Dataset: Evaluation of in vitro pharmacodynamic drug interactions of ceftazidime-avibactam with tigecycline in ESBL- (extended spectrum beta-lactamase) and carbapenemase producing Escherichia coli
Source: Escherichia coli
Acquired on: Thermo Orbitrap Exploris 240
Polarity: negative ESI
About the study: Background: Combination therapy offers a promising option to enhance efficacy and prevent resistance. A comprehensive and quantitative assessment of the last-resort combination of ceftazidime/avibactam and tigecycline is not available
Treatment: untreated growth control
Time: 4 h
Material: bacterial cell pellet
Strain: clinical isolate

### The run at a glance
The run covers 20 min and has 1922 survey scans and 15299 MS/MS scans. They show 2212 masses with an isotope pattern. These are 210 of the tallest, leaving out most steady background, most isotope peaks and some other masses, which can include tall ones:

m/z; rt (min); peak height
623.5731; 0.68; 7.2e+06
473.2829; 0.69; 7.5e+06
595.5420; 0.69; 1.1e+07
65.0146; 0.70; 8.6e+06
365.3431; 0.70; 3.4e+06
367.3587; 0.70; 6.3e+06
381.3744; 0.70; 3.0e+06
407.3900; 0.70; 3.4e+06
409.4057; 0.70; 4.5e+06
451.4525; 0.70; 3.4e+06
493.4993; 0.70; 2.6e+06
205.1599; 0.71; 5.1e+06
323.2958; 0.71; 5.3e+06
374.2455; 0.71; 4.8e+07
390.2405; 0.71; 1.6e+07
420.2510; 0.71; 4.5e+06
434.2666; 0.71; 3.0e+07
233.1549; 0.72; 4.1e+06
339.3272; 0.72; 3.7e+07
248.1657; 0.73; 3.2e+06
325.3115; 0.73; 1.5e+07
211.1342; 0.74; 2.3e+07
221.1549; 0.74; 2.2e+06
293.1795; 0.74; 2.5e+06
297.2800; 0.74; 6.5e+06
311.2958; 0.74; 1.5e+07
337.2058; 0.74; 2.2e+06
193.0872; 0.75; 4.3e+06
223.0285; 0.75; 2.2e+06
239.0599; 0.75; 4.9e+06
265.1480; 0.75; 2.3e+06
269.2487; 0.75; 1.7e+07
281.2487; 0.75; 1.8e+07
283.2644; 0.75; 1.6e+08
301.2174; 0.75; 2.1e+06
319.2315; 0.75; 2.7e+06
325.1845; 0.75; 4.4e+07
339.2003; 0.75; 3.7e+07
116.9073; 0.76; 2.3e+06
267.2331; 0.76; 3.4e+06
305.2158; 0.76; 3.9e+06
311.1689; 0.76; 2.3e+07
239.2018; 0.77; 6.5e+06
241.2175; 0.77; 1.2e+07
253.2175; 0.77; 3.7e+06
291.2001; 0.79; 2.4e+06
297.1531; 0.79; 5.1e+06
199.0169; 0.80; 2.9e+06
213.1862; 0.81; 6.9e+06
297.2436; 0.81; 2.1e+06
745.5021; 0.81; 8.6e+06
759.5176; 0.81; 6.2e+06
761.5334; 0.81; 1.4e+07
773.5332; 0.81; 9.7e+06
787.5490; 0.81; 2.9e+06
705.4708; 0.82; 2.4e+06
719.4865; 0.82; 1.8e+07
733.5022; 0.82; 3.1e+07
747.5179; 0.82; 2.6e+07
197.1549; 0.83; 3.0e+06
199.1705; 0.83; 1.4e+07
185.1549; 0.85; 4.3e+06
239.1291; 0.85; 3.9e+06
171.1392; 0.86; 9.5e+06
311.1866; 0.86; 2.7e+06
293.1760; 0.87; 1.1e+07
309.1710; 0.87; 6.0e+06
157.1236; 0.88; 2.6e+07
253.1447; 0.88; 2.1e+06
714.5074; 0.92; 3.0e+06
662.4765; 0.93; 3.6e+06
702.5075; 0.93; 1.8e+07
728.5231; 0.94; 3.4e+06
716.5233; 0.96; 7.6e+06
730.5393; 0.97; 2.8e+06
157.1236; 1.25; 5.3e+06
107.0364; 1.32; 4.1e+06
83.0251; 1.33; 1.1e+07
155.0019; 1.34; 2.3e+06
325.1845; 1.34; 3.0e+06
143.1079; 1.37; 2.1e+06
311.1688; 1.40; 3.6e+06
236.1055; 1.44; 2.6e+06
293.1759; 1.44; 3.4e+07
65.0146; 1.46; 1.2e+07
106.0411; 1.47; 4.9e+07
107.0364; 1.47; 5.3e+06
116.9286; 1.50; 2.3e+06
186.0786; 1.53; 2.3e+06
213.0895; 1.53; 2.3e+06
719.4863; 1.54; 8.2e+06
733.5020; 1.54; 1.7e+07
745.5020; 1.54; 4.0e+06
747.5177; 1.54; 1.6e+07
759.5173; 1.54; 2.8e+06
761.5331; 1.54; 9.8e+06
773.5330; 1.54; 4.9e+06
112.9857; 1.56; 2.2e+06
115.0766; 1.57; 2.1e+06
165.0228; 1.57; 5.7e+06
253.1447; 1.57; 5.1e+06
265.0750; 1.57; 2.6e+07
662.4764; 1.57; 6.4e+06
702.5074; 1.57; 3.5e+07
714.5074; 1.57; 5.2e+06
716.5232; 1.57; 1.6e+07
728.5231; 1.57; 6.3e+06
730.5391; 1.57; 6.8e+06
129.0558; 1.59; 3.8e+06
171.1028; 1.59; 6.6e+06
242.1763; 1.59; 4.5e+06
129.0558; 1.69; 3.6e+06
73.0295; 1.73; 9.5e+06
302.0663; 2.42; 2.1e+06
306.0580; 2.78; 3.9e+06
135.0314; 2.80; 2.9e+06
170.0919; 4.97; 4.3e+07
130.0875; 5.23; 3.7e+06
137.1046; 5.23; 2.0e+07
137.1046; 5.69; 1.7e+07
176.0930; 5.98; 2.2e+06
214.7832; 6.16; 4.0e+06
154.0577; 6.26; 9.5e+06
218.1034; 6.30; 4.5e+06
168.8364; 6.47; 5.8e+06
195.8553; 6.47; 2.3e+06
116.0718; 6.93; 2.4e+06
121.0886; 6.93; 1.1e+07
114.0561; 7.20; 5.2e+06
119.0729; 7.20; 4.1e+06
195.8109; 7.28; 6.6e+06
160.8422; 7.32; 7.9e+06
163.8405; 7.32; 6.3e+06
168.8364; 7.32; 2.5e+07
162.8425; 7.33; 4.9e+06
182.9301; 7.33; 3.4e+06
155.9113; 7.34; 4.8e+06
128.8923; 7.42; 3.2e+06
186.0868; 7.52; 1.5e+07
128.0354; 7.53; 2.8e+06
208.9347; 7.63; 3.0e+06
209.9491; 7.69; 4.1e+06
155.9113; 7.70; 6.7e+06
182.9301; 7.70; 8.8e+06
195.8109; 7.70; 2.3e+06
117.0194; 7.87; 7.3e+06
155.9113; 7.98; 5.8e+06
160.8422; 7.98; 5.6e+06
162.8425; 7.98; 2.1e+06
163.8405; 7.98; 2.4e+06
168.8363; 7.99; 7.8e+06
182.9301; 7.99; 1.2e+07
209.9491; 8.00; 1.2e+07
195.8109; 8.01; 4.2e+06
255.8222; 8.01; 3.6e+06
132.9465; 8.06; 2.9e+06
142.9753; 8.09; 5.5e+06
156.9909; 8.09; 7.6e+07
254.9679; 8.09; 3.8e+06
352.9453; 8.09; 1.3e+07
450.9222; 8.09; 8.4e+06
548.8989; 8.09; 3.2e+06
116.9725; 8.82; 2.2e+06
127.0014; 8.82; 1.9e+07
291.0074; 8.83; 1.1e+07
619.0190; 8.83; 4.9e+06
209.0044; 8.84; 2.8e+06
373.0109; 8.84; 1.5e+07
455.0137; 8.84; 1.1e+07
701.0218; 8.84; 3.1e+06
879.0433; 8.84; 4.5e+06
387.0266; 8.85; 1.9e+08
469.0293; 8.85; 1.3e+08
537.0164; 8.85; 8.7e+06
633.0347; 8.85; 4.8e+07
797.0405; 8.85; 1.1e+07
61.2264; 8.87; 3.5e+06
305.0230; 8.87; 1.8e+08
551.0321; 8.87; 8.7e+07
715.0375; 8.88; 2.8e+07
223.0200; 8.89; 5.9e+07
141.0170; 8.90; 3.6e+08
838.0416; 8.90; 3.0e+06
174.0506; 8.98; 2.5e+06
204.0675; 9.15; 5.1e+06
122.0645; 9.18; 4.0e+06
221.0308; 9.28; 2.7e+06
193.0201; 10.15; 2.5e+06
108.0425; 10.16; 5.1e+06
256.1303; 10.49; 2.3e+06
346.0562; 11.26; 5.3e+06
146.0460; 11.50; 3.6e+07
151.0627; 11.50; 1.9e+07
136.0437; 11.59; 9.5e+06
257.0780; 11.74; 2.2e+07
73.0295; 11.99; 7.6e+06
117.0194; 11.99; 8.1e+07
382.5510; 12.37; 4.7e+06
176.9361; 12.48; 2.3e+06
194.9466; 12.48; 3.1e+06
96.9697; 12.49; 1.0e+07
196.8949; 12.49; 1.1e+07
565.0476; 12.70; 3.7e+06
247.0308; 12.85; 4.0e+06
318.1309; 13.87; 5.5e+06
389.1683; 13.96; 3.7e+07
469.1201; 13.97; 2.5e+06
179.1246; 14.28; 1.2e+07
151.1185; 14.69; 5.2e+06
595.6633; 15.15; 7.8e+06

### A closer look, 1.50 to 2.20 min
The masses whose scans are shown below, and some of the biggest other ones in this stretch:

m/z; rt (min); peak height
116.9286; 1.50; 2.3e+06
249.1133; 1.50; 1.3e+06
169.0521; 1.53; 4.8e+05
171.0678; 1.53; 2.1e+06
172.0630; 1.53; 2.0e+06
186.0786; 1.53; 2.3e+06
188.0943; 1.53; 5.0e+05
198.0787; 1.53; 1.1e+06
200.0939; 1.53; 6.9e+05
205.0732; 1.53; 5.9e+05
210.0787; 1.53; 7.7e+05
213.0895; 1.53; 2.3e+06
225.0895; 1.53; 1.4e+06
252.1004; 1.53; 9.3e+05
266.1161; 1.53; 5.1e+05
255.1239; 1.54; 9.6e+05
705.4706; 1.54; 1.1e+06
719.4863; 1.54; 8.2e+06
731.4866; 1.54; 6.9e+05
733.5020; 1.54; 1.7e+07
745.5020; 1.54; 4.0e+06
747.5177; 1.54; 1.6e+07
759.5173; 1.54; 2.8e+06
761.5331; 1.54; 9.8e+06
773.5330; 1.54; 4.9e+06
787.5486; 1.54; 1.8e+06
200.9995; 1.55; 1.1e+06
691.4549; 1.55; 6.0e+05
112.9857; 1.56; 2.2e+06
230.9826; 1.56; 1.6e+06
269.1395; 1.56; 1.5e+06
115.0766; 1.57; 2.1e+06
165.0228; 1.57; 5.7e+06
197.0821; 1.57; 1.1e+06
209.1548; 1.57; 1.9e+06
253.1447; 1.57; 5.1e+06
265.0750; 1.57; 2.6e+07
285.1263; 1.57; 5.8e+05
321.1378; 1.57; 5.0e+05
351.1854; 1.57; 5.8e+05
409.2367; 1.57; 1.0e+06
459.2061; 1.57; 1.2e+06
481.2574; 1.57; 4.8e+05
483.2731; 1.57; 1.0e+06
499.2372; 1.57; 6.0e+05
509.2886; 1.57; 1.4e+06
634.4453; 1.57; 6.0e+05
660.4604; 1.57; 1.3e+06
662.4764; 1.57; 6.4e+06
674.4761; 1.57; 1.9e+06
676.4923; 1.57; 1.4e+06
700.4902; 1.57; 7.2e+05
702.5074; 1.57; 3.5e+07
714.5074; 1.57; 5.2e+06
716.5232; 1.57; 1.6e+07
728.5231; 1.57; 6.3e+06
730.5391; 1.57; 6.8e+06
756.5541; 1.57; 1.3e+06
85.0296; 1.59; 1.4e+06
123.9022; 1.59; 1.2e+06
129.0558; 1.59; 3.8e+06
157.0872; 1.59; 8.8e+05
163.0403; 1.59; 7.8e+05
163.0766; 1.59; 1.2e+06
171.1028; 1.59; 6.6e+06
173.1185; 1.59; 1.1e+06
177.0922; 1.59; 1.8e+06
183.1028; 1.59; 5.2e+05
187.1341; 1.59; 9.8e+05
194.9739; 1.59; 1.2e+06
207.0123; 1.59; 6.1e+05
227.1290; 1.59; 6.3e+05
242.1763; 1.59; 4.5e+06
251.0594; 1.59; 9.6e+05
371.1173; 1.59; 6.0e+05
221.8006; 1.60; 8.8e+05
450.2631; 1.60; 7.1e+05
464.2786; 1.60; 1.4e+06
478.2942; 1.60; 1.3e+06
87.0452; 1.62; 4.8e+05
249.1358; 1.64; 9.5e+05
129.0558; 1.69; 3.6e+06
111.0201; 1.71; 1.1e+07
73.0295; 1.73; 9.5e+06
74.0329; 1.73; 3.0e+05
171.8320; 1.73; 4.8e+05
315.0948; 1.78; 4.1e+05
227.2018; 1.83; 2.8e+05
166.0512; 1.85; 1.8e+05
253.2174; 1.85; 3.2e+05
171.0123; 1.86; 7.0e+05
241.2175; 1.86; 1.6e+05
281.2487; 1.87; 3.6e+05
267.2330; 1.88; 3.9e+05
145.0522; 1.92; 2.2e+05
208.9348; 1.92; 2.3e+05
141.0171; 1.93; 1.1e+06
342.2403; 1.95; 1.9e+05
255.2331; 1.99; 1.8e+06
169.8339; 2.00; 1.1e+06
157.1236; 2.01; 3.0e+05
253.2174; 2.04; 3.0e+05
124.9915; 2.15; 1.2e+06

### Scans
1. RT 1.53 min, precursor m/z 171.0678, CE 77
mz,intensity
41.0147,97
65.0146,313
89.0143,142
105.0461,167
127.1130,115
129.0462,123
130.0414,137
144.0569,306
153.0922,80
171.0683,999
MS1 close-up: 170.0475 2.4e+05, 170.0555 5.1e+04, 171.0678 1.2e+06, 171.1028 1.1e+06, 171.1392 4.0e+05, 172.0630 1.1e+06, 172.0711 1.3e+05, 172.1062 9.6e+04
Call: Ion C9H7N4-, likely [M-H]- of C9H8N4; structure open. This scan alone may not settle the call. The spectrum may be mixed.
Peaks: 65.0146: C3HN2-; 105.0461: C6H5N2- (loss of C3H2N2); 129.0462: C8H5N2- (loss of CH2N2); 130.0414: C7H4N3- (loss of C2H3N); 144.0569: C8H6N3- (loss of HCN); 171.0683: C9H7N4- precursor

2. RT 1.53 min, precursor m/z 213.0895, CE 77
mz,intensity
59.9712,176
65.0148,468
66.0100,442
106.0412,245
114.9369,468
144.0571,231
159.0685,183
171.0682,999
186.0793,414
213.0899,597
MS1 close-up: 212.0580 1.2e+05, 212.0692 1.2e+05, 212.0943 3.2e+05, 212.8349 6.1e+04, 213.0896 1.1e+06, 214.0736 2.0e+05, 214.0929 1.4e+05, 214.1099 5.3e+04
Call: Ion formula probably C10H9N6-.
Peaks: 65.0148: C3HN2-; 106.0412: C5H4N3-; 144.0571: C8H6N3- (loss of C2H3N3); 159.0685: C8H7N4- (loss of C2H2N2); 171.0682: C9H7N4- (loss of CH2N2); 186.0793: C9H8N5- (loss of HCN); 213.0899: C10H9N6- precursor

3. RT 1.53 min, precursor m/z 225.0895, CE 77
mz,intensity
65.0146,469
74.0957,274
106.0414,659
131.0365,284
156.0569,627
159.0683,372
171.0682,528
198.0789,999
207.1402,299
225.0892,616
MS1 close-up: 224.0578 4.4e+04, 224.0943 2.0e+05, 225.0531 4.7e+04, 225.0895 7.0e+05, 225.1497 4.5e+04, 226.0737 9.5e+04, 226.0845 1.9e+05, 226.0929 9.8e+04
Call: Composition C11H9N6-; not identified further. May be an in-source fragment.
Peaks: 65.0146: C3HN2-; 106.0414: C5H4N3-; 156.0569: C9H6N3- (loss of C2H3N3); 159.0683: C8H7N4- (loss of C3H2N2); 171.0682: C9H7N4- (loss of C2H2N2); 198.0789: C10H8N5- (loss of HCN); 225.0892: C11H9N6- precursor

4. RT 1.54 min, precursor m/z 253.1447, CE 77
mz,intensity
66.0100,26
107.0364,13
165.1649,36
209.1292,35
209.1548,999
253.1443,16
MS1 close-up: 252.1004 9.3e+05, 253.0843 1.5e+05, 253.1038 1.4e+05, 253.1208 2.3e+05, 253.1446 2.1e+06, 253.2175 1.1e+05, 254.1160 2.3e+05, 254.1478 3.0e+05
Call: [M-H]- of C14H22O4; best candidate, uncertain: C=C1C(=O)OC(CCCCCCCC)C1C(=O)O.
Structure candidates for C14H22O4 [M-H]-, most likely first: C=C1C(=O)OC(CCCCCCCC)C1C(=O)O 0.60; other 0.40
Peaks: 209.1548: C13H21O2- (loss of CO2); 253.1443: C14H21O4- precursor

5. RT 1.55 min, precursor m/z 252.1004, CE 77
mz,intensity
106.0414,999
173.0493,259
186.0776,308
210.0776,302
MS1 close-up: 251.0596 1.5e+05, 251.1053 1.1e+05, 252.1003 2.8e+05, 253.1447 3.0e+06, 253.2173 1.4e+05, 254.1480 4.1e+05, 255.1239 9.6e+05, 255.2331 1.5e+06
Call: [M-H]- of C12H11N7; a weak lead is Triamterene, Nc1nc(N)c2nc(-c3ccccc3)c(N)nc2n1 or something close to it.
Structure candidates for C12H11N7 [M-H]-, most likely first: Triamterene, Nc1nc(N)c2nc(-c3ccccc3)c(N)nc2n1 0.48; Cc1cc(C(=N)N)n2nc(-c3ccncc3)nc2n1 0.05; other 0.47
Peaks: 106.0414: C5H4N3-

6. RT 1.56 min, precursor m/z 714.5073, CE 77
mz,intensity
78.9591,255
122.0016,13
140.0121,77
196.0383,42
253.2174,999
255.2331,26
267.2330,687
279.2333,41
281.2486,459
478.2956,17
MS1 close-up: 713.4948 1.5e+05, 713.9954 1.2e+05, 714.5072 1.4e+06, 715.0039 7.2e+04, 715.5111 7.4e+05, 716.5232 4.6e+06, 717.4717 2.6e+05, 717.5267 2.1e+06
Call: PE 34:2, C39H74NO8P, [M-H]-; phosphatidylethanolamine by its class-specific fragments.
Peaks: 78.9591: O3P-; 140.0121: C2H7NO4P-; 196.0383: C5H11NO5P-; 253.2174: C16H29O2-; 267.2330: C17H31O2-; 279.2333: C18H31O2-; 281.2486: C18H33O2-

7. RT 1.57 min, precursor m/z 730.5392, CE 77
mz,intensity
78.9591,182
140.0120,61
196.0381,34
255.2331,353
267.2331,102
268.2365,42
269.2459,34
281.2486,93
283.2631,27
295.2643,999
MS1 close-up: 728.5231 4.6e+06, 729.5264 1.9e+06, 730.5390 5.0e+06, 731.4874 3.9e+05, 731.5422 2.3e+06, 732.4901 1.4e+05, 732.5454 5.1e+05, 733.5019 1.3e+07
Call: phosphatidylethanolamine; PE 16:0_19:1; C40H78NO8P; [M-H]-.
Peaks: 78.9591: O3P-; 140.0120: C2H7NO4P-; 255.2331: C16H31O2-; 267.2331: C17H31O2-; 281.2486: C18H33O2-; 295.2643: C19H35O2-

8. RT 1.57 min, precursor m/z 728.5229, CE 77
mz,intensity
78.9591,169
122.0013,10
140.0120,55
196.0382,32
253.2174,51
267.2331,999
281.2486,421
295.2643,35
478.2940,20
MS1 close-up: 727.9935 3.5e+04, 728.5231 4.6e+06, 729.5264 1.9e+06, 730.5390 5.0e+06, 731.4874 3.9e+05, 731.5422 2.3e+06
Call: phosphatidylethanolamine; PE 17:1_18:1; C40H76NO8P; [M-H]-.
Peaks: 78.9591: O3P-; 140.0120: C2H7NO4P-; 253.2174: C16H29O2-; 267.2331: C17H31O2-; 281.2486: C18H33O2-

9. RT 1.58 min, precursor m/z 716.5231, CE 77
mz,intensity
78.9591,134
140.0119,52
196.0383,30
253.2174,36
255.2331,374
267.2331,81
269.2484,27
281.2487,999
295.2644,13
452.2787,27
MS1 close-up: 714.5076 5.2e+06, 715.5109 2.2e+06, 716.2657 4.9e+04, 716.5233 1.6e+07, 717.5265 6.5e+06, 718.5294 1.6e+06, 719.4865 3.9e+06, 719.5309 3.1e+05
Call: Lipid: PE 16:0_18:1 (C39H76NO8P, [M-H]-).
Peaks: 78.9591: O3P-; 140.0119: C2H7NO4P-; 255.2331: C16H31O2-; 267.2331: C17H31O2-; 281.2487: C18H33O2-

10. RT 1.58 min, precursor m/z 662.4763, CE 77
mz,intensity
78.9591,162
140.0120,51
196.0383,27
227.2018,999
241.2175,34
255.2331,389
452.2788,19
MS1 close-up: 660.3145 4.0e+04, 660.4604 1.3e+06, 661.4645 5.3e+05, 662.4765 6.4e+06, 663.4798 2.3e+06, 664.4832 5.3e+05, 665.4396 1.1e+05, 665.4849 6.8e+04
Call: phosphatidylethanolamine; PE 14:0_16:0; C35H70NO8P; [M-H]-.
Peaks: 78.9591: O3P-; 140.0120: C2H7NO4P-; 227.2018: C14H27O2-; 255.2331: C16H31O2-

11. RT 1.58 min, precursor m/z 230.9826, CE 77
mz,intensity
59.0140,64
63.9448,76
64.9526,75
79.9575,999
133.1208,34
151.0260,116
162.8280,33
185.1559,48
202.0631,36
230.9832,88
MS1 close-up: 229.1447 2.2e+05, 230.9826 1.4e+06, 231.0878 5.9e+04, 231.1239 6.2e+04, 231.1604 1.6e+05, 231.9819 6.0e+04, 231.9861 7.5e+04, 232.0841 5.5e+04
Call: Ion C5H11O4S3-, likely [M-H]- of C5H12O4S3; structure open. Class: Sulfenyl compounds.
Peaks: 59.0140: C2H3O2-; 64.9526: HS2-; 151.0260: C5H11OS2- (loss of SO3); 230.9832: C5H11O4S3- precursor

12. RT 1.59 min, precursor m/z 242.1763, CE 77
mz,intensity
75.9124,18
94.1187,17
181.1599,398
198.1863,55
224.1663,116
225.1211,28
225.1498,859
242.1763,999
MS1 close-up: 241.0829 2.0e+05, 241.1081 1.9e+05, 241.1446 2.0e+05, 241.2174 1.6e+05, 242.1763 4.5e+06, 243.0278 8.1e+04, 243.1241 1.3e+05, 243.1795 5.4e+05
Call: Ion C13H24NO3-, likely [M-H]- of C13H25NO3; structure open. Class: Fatty Acyls.
Structure candidates for C13H25NO3 [M-H]-, most likely first: 13-amino-13-oxotridecanoic acid, NC(=O)CCCCCCCCCCCC(=O)O (in silico) 0.17; other 0.83
Peaks: 181.1599: C12H21O- (loss of CH3NO2); 198.1863: C12H24NO- (loss of CO2); 224.1663: C13H22NO2- (loss of H2O); 225.1498: C13H21O3- (loss of NH3); 242.1763: C13H24NO3- precursor

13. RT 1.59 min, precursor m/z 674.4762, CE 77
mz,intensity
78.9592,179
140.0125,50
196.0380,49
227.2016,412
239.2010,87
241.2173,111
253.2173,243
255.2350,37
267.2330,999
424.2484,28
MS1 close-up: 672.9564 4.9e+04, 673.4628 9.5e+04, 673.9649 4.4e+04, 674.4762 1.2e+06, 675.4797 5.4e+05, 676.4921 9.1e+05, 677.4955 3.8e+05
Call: The fragments point to phosphatidylethanolamine: PE 14:0_17:1, C36H70NO8P, [M-H]-.
Peaks: 78.9592: O3P-; 140.0125: C2H7NO4P-; 196.0380: C5H11NO5P-; 227.2016: C14H27O2-; 239.2010: C15H27O2-; 241.2173: C15H29O2-; 253.2173: C16H29O2-; 267.2330: C17H31O2-

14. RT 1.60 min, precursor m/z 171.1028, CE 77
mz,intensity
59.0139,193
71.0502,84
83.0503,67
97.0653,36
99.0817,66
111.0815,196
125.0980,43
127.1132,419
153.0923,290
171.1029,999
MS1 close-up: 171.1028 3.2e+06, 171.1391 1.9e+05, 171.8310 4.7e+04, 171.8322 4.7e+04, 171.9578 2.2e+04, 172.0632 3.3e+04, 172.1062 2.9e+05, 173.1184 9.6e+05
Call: Composition C9H15O3-; not identified further.
Peaks: 59.0139: C2H3O2-; 71.0502: C4H7O-; 83.0503: C5H7O- (loss of C4H8O2); 97.0653: C6H9O- (loss of C3H6O2); 99.0817: C6H11O- (loss of C3H4O2); 111.0815: C7H11O- (loss of C2H4O2); 125.0980: C8H13O- (loss of CH2O2); 127.1132: C8H15O- (loss of CO2); 153.0923: C9H13O2- (loss of H2O); 171.1029: C9H15O3- precursor

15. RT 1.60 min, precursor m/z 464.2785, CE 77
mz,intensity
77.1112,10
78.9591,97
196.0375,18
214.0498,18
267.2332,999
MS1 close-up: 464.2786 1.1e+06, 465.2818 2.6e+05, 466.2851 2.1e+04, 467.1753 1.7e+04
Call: Lipid: LPE 17:1 (C22H44NO7P, [M-H]-).
Peaks: 78.9591: O3P-; 267.2332: C17H31O2-

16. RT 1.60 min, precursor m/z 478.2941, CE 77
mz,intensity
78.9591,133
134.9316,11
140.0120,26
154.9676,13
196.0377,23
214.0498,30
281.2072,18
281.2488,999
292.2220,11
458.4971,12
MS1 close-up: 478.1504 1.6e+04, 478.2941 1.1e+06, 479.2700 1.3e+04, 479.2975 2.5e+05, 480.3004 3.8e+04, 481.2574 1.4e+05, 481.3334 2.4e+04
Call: Lipid: LPE 18:1 (C23H46NO7P, [M-H]-).
Peaks: 78.9591: O3P-; 281.2488: C18H33O2-

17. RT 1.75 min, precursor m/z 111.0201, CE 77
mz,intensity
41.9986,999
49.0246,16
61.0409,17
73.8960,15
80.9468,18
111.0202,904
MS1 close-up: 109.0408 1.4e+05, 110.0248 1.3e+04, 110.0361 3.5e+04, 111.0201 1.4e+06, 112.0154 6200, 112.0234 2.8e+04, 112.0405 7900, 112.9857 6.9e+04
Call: Composition C4H3N2O2-; not identified further.
Peaks: 41.9986: CNO- (loss of C3H3NO); 111.0202: C4H3N2O2- precursor

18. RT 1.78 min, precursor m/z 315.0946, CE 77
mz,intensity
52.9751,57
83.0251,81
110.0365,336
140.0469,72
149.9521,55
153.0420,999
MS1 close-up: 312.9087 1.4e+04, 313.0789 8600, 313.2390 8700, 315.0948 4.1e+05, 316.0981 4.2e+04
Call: Composition C11H15N4O7-; not identified further.
Peaks: 83.0251: C3H3N2O-; 110.0365: C4H4N3O-; 140.0469: C5H6N3O2-; 153.0420: C5H5N4O2-

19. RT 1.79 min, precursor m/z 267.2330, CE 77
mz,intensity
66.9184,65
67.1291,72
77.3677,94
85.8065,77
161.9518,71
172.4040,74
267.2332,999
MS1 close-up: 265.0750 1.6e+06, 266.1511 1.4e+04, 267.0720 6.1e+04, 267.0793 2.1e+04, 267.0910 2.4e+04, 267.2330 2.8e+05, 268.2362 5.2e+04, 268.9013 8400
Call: Ion formula probably C17H31O2-. This scan alone may not settle the call.

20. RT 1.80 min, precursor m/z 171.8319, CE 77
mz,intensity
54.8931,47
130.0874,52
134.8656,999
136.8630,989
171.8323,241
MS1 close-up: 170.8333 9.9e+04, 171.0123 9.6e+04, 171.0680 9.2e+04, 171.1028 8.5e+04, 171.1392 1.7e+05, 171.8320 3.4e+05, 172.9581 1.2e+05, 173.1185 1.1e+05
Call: Reads as inorganic or metal-containing ion. This scan alone may not settle the call.

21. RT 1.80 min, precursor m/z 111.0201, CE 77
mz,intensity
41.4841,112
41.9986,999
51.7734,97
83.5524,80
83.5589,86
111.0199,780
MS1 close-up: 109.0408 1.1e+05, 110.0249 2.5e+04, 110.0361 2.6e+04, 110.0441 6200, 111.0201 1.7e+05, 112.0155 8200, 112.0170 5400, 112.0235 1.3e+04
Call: Composition C4H3N2O2-; not identified further. This scan alone may not settle the call.
Peaks: 41.9986: CNO- (loss of C3H3NO); 111.0199: C4H3N2O2- precursor

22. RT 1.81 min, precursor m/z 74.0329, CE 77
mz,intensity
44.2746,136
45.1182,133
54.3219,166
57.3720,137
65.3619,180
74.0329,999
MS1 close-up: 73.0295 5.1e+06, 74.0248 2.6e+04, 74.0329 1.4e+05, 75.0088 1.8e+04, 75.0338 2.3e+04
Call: Ion formula probably C3H5O2-. What was isolated is the M+1 isotope of that ion.

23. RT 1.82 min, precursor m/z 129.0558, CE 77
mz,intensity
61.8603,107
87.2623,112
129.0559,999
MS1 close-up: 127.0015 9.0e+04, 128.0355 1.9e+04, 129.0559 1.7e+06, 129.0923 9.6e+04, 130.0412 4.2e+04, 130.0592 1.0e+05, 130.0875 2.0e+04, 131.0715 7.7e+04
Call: Composition C6H9O3-; not identified further. This scan alone may not settle the call.

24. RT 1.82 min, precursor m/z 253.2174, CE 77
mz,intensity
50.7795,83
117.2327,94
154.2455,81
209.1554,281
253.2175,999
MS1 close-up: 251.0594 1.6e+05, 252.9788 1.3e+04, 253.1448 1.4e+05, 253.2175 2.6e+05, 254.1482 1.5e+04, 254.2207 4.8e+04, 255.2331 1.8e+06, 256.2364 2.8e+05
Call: Ion C16H29O2-, likely [M-H]- of C16H30O2; structure open. This scan alone may not settle the call.
Peaks: 209.1554: C13H21O2- (loss of C3H8); 253.2175: C16H29O2- precursor

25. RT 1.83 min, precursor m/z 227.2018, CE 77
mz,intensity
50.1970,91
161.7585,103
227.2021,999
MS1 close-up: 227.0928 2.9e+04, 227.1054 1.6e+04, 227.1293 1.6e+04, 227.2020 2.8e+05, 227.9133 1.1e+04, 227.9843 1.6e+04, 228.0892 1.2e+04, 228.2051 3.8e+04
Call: Composition C14H27O2-; not identified further. This scan alone may not settle the call.

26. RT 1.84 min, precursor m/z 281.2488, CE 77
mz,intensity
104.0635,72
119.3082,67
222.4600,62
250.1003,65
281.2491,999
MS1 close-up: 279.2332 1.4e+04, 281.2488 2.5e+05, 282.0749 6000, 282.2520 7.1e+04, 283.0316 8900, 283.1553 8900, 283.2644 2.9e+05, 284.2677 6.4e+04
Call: Composition C18H33O2-; not identified further. This scan alone may not settle the call.

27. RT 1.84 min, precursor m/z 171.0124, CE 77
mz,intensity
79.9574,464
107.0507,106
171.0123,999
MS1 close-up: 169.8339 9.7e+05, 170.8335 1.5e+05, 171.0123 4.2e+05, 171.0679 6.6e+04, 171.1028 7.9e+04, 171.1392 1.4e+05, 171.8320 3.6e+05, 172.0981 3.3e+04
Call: Likely p-Toluenesulfonic acid, Cc1ccc(S(=O)(=O)O)cc1 (C7H8O3S, [M-H]-). Class: Benzene and substituted derivatives. The spectrum may be mixed.
Structure candidates for C7H8O3S [M-H]-, most likely first: p-Toluenesulfonic acid, Cc1ccc(S(=O)(=O)O)cc1 0.88; 2-Methylbenzenesulfonic acid, Cc1ccccc1S(=O)(=O)O 0.05; other 0.07
Peaks: 107.0507: C7H7O- (loss of O2S); 171.0123: C7H7O3S- precursor

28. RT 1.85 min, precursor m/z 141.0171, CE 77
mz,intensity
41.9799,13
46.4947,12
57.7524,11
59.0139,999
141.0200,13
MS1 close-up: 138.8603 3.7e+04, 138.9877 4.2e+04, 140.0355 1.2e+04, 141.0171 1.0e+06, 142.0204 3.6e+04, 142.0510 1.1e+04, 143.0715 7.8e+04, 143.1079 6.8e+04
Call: Ion formula probably C4H6NaO4-. Another ion of the same compound would help confirm this.
Peaks: 59.0139: C2H3O2- (loss of C2H3NaO2)

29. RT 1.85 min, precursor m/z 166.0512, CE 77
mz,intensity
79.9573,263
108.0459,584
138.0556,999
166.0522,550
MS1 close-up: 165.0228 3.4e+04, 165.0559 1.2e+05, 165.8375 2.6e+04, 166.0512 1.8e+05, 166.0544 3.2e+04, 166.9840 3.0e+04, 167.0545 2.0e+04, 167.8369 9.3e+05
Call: [M-H]- of C8H9NO3; best candidate, uncertain: Pyridoxal, Cc1ncc(CO)c(C=O)c1O.
Structure candidates for C8H9NO3 [M-H]-, most likely first: Pyridoxal, Cc1ncc(CO)c(C=O)c1O 0.69; 6-methyl-1,3-dihydrofuro[3,4-c]pyridine-3,7-diol, Cc1ncc2c(c1O)COC2O 0.04; 3-hydroxy-5-(hydroxymethyl)-4-methylpyridine-2-carbaldehyde, Cc1c(CO)cnc(C=O)c1O 0.04; other 0.23
Peaks: 108.0459: C6H6NO- (loss of C2H2O2); 138.0556: C7H8NO2- (loss of CO); 166.0522: C8H8NO3- precursor

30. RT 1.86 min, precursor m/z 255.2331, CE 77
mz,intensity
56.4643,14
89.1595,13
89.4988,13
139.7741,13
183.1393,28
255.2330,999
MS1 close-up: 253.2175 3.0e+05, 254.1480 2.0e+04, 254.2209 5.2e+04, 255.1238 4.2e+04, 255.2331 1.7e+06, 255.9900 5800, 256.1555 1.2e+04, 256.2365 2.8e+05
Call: Composition C16H31O2-; not identified further. This scan alone may not settle the call.

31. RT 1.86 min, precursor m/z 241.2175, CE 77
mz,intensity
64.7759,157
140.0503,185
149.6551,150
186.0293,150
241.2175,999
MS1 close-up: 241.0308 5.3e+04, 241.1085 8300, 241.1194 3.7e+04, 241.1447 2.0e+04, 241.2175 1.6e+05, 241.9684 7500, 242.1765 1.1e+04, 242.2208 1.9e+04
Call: Composition C15H29O2-; not identified further. This scan alone may not settle the call.

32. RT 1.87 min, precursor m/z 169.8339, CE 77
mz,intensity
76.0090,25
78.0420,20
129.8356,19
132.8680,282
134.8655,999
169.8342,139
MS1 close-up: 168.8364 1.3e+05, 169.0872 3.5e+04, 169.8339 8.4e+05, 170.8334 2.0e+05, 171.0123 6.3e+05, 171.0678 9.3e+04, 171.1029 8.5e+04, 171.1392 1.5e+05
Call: Reads as inorganic or metal-containing ion.

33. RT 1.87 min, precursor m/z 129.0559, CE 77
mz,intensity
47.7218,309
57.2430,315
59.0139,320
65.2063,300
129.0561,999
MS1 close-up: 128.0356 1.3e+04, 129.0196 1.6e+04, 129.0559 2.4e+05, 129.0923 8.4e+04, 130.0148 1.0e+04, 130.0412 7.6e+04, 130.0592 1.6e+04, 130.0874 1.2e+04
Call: Composition C6H9O3-; not identified further. This scan alone may not settle the call.

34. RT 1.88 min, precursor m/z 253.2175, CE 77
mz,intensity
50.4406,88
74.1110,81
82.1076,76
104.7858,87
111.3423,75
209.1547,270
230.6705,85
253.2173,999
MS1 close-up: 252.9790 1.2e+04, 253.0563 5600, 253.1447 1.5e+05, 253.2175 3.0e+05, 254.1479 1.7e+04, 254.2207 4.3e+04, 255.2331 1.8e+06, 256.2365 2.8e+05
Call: Composition C16H29O2-; not identified further. This scan alone may not settle the call.

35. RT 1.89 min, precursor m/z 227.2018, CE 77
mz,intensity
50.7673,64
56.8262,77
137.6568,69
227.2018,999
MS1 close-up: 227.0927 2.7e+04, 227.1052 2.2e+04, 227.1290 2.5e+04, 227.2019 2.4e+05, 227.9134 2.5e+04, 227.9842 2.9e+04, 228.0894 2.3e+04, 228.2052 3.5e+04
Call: Composition C14H27O2-; not identified further. This scan alone may not settle the call.

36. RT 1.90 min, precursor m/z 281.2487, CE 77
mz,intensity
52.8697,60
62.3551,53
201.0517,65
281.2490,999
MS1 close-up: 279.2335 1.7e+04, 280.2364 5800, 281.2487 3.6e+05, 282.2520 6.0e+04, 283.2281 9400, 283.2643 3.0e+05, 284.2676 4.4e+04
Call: Composition C18H33O2-; not identified further. This scan alone may not settle the call.

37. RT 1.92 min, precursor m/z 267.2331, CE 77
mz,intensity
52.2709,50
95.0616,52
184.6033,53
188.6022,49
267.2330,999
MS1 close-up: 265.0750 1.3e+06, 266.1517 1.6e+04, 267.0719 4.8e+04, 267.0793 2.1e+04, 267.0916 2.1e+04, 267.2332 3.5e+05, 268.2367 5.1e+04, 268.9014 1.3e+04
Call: Ion formula probably C17H31O2-. This scan alone may not settle the call.

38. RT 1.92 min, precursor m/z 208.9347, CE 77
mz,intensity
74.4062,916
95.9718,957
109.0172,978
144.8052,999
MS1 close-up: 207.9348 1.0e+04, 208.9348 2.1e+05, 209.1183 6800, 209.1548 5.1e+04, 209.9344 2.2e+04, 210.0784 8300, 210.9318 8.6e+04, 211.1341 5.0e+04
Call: Ion formula probably C2H6ClO5S2-. Another ion of the same compound would help confirm this. Some main peaks are unassigned, so the spectrum may be mixed.

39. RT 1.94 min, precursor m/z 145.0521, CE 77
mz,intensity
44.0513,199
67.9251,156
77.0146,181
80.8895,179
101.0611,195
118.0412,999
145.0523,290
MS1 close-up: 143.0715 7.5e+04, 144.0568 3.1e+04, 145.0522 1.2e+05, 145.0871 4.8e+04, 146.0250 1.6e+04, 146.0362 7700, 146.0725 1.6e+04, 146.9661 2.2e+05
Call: Composition C7H5N4-; not identified further. This scan alone may not settle the call.
Peaks: 77.0146: C4HN2- (loss of C3H4N2); 118.0412: C6H4N3- (loss of HCN); 145.0523: C7H5N4- precursor

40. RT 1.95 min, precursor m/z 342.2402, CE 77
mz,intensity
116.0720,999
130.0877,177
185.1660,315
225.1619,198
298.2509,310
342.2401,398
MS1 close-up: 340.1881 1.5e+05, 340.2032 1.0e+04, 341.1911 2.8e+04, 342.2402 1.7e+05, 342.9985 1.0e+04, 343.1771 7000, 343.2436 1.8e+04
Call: Ion C17H32N3O4-, likely [M-H]- of C17H33N3O4; structure open.
Peaks: 116.0720: C5H10NO2-; 130.0877: C6H12NO2-; 185.1660: C10H21N2O-; 225.1619: C12H21N2O2-; 298.2509: C16H32N3O2- (loss of CO2); 342.2401: C17H32N3O4- precursor

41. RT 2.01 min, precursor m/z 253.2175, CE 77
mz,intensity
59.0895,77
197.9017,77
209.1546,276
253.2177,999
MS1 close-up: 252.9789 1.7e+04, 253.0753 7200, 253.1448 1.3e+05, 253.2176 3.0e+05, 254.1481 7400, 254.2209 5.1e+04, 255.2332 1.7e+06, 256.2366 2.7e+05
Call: Composition C16H29O2-; not identified further. May be an in-source fragment.
Peaks: 209.1546: C13H21O2- (loss of C3H8); 253.2177: C16H29O2- precursor

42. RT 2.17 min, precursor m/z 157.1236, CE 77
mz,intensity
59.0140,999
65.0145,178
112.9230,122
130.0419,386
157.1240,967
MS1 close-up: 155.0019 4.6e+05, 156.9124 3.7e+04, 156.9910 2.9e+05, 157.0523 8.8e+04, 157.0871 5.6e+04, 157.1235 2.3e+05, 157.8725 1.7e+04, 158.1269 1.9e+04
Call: Ion C9H17O2-, likely [M-H]- of C9H18O2; structure open.
Structure candidates for C9H18O2 [M-H]-, most likely first: 3,5,5-trimethyl-hexanoic acid, CC(CC(=O)O)CC(C)(C)C 0.33; Heptyl acetate, CCCCCCCOC(C)=O 0.03; other 0.64
Peaks: 59.0140: C2H3O2- (loss of C7H14); 157.1240: C9H17O2- precursor

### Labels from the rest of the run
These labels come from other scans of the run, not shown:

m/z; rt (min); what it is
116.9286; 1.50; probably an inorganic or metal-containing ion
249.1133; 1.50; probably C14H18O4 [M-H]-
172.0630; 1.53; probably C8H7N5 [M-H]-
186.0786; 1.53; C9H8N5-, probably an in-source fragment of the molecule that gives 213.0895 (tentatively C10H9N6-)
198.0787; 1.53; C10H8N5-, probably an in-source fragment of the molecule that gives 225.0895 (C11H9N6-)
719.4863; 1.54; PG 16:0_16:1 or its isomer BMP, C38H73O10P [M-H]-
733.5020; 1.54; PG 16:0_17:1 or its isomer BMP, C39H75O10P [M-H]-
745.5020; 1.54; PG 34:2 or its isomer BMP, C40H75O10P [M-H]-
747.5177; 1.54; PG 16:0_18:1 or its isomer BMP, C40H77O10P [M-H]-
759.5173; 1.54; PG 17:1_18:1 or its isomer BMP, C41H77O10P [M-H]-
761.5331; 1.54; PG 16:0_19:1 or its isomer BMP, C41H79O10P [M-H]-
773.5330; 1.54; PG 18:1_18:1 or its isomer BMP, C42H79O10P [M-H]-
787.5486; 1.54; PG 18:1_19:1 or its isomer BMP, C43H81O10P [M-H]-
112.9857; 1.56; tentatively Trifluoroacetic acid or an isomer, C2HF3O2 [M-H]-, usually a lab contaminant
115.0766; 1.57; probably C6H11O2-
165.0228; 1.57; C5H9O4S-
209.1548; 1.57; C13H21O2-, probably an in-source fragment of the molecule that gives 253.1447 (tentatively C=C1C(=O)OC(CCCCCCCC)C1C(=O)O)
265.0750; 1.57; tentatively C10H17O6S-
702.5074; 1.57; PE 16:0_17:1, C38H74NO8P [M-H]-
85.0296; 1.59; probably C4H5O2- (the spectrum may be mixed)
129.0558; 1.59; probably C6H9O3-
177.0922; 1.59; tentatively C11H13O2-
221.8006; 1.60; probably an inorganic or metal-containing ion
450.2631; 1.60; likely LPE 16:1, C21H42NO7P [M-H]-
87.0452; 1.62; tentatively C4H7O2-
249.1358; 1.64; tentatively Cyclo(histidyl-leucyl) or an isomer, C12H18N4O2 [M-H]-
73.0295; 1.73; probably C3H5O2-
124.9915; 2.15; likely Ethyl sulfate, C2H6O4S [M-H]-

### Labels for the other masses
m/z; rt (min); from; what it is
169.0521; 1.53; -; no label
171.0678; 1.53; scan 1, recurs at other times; probably C9H8N4 [M-H]- (the spectrum may be mixed) (perhaps background, or a peak's tail)
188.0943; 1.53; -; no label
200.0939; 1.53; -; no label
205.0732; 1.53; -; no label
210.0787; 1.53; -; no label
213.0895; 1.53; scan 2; tentatively C10H9N6-
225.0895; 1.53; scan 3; C11H9N6-
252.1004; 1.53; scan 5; tentatively Triamterene or an isomer, C12H11N7 [M-H]-
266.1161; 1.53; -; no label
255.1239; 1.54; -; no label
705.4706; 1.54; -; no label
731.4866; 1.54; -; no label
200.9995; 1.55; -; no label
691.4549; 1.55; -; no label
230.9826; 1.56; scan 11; probably C5H12O4S3 [M-H]-
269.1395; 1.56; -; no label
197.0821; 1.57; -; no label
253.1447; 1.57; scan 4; tentatively C=C1C(=O)OC(CCCCCCCC)C1C(=O)O, C14H22O4 [M-H]-
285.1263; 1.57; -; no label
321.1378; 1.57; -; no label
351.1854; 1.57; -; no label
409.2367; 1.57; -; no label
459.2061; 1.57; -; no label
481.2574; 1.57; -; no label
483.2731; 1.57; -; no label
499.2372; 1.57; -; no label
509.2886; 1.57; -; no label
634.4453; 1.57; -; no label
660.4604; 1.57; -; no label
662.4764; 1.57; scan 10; PE 14:0_16:0, C35H70NO8P [M-H]-
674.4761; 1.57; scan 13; PE 14:0_17:1, C36H70NO8P [M-H]-
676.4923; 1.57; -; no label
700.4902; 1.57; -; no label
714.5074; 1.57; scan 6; PE 34:2, C39H74NO8P [M-H]-
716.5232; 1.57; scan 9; PE 16:0_18:1, C39H76NO8P [M-H]-
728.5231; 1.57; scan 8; PE 17:1_18:1, C40H76NO8P [M-H]-
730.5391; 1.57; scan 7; PE 16:0_19:1, C40H78NO8P [M-H]-
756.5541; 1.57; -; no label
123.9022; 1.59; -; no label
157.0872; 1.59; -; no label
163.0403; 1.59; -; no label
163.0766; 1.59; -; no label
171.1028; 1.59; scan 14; C9H15O3-
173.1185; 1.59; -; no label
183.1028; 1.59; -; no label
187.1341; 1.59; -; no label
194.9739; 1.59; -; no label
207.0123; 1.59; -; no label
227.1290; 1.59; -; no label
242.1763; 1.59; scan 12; probably C13H25NO3 [M-H]-
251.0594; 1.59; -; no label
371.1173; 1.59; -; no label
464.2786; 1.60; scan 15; LPE 17:1, C22H44NO7P [M-H]-
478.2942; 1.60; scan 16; LPE 18:1, C23H46NO7P [M-H]-
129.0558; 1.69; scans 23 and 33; probably C6H9O3-
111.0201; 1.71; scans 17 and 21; C4H3N2O2-
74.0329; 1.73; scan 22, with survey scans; probably an isotope peak of 73.0295
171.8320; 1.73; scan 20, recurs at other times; probably an inorganic or metal-containing ion (perhaps background, or a peak's tail)
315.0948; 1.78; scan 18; C11H15N4O7-
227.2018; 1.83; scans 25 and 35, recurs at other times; probably C14H27O2- (perhaps background, or a peak's tail)
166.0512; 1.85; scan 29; tentatively Pyridoxal, C8H9NO3 [M-H]-
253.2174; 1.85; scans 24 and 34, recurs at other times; probably C16H30O2 [M-H]- (perhaps background, or a peak's tail)
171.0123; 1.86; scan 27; likely p-Toluenesulfonic acid, C7H8O3S [M-H]- (the spectrum may be mixed), usually a lab contaminant
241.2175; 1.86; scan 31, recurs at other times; probably C15H29O2- (perhaps background, or a peak's tail)
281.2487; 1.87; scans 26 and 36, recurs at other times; probably C18H33O2- (perhaps background, or a peak's tail)
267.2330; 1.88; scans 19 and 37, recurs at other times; tentatively C17H31O2- (perhaps background, or a peak's tail)
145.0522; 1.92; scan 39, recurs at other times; probably C7H5N4- (perhaps background, or a peak's tail)
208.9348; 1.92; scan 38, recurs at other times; tentatively C2H6ClO5S2- (the spectrum may be mixed) (perhaps background, or a peak's tail)
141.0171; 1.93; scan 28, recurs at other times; tentatively C4H6NaO4- (perhaps background, or a peak's tail)
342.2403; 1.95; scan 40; probably C17H33N3O4 [M-H]-
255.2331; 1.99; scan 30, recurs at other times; probably C16H31O2- (perhaps background, or a peak's tail)
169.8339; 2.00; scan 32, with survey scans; probably an isotope peak of 167.8369
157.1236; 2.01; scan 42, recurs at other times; probably C9H18O2 [M-H]- (perhaps background, or a peak's tail)
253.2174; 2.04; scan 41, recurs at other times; C16H29O2- (perhaps background, or a peak's tail)

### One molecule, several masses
- At 1.57 min, 2 masses probably come from one molecule, tentatively C=C1C(=O)OC(CCCCCCCC)C1C(=O)O (C14H22O4): 253.1447 [M-H]- and 209.1548 fragment.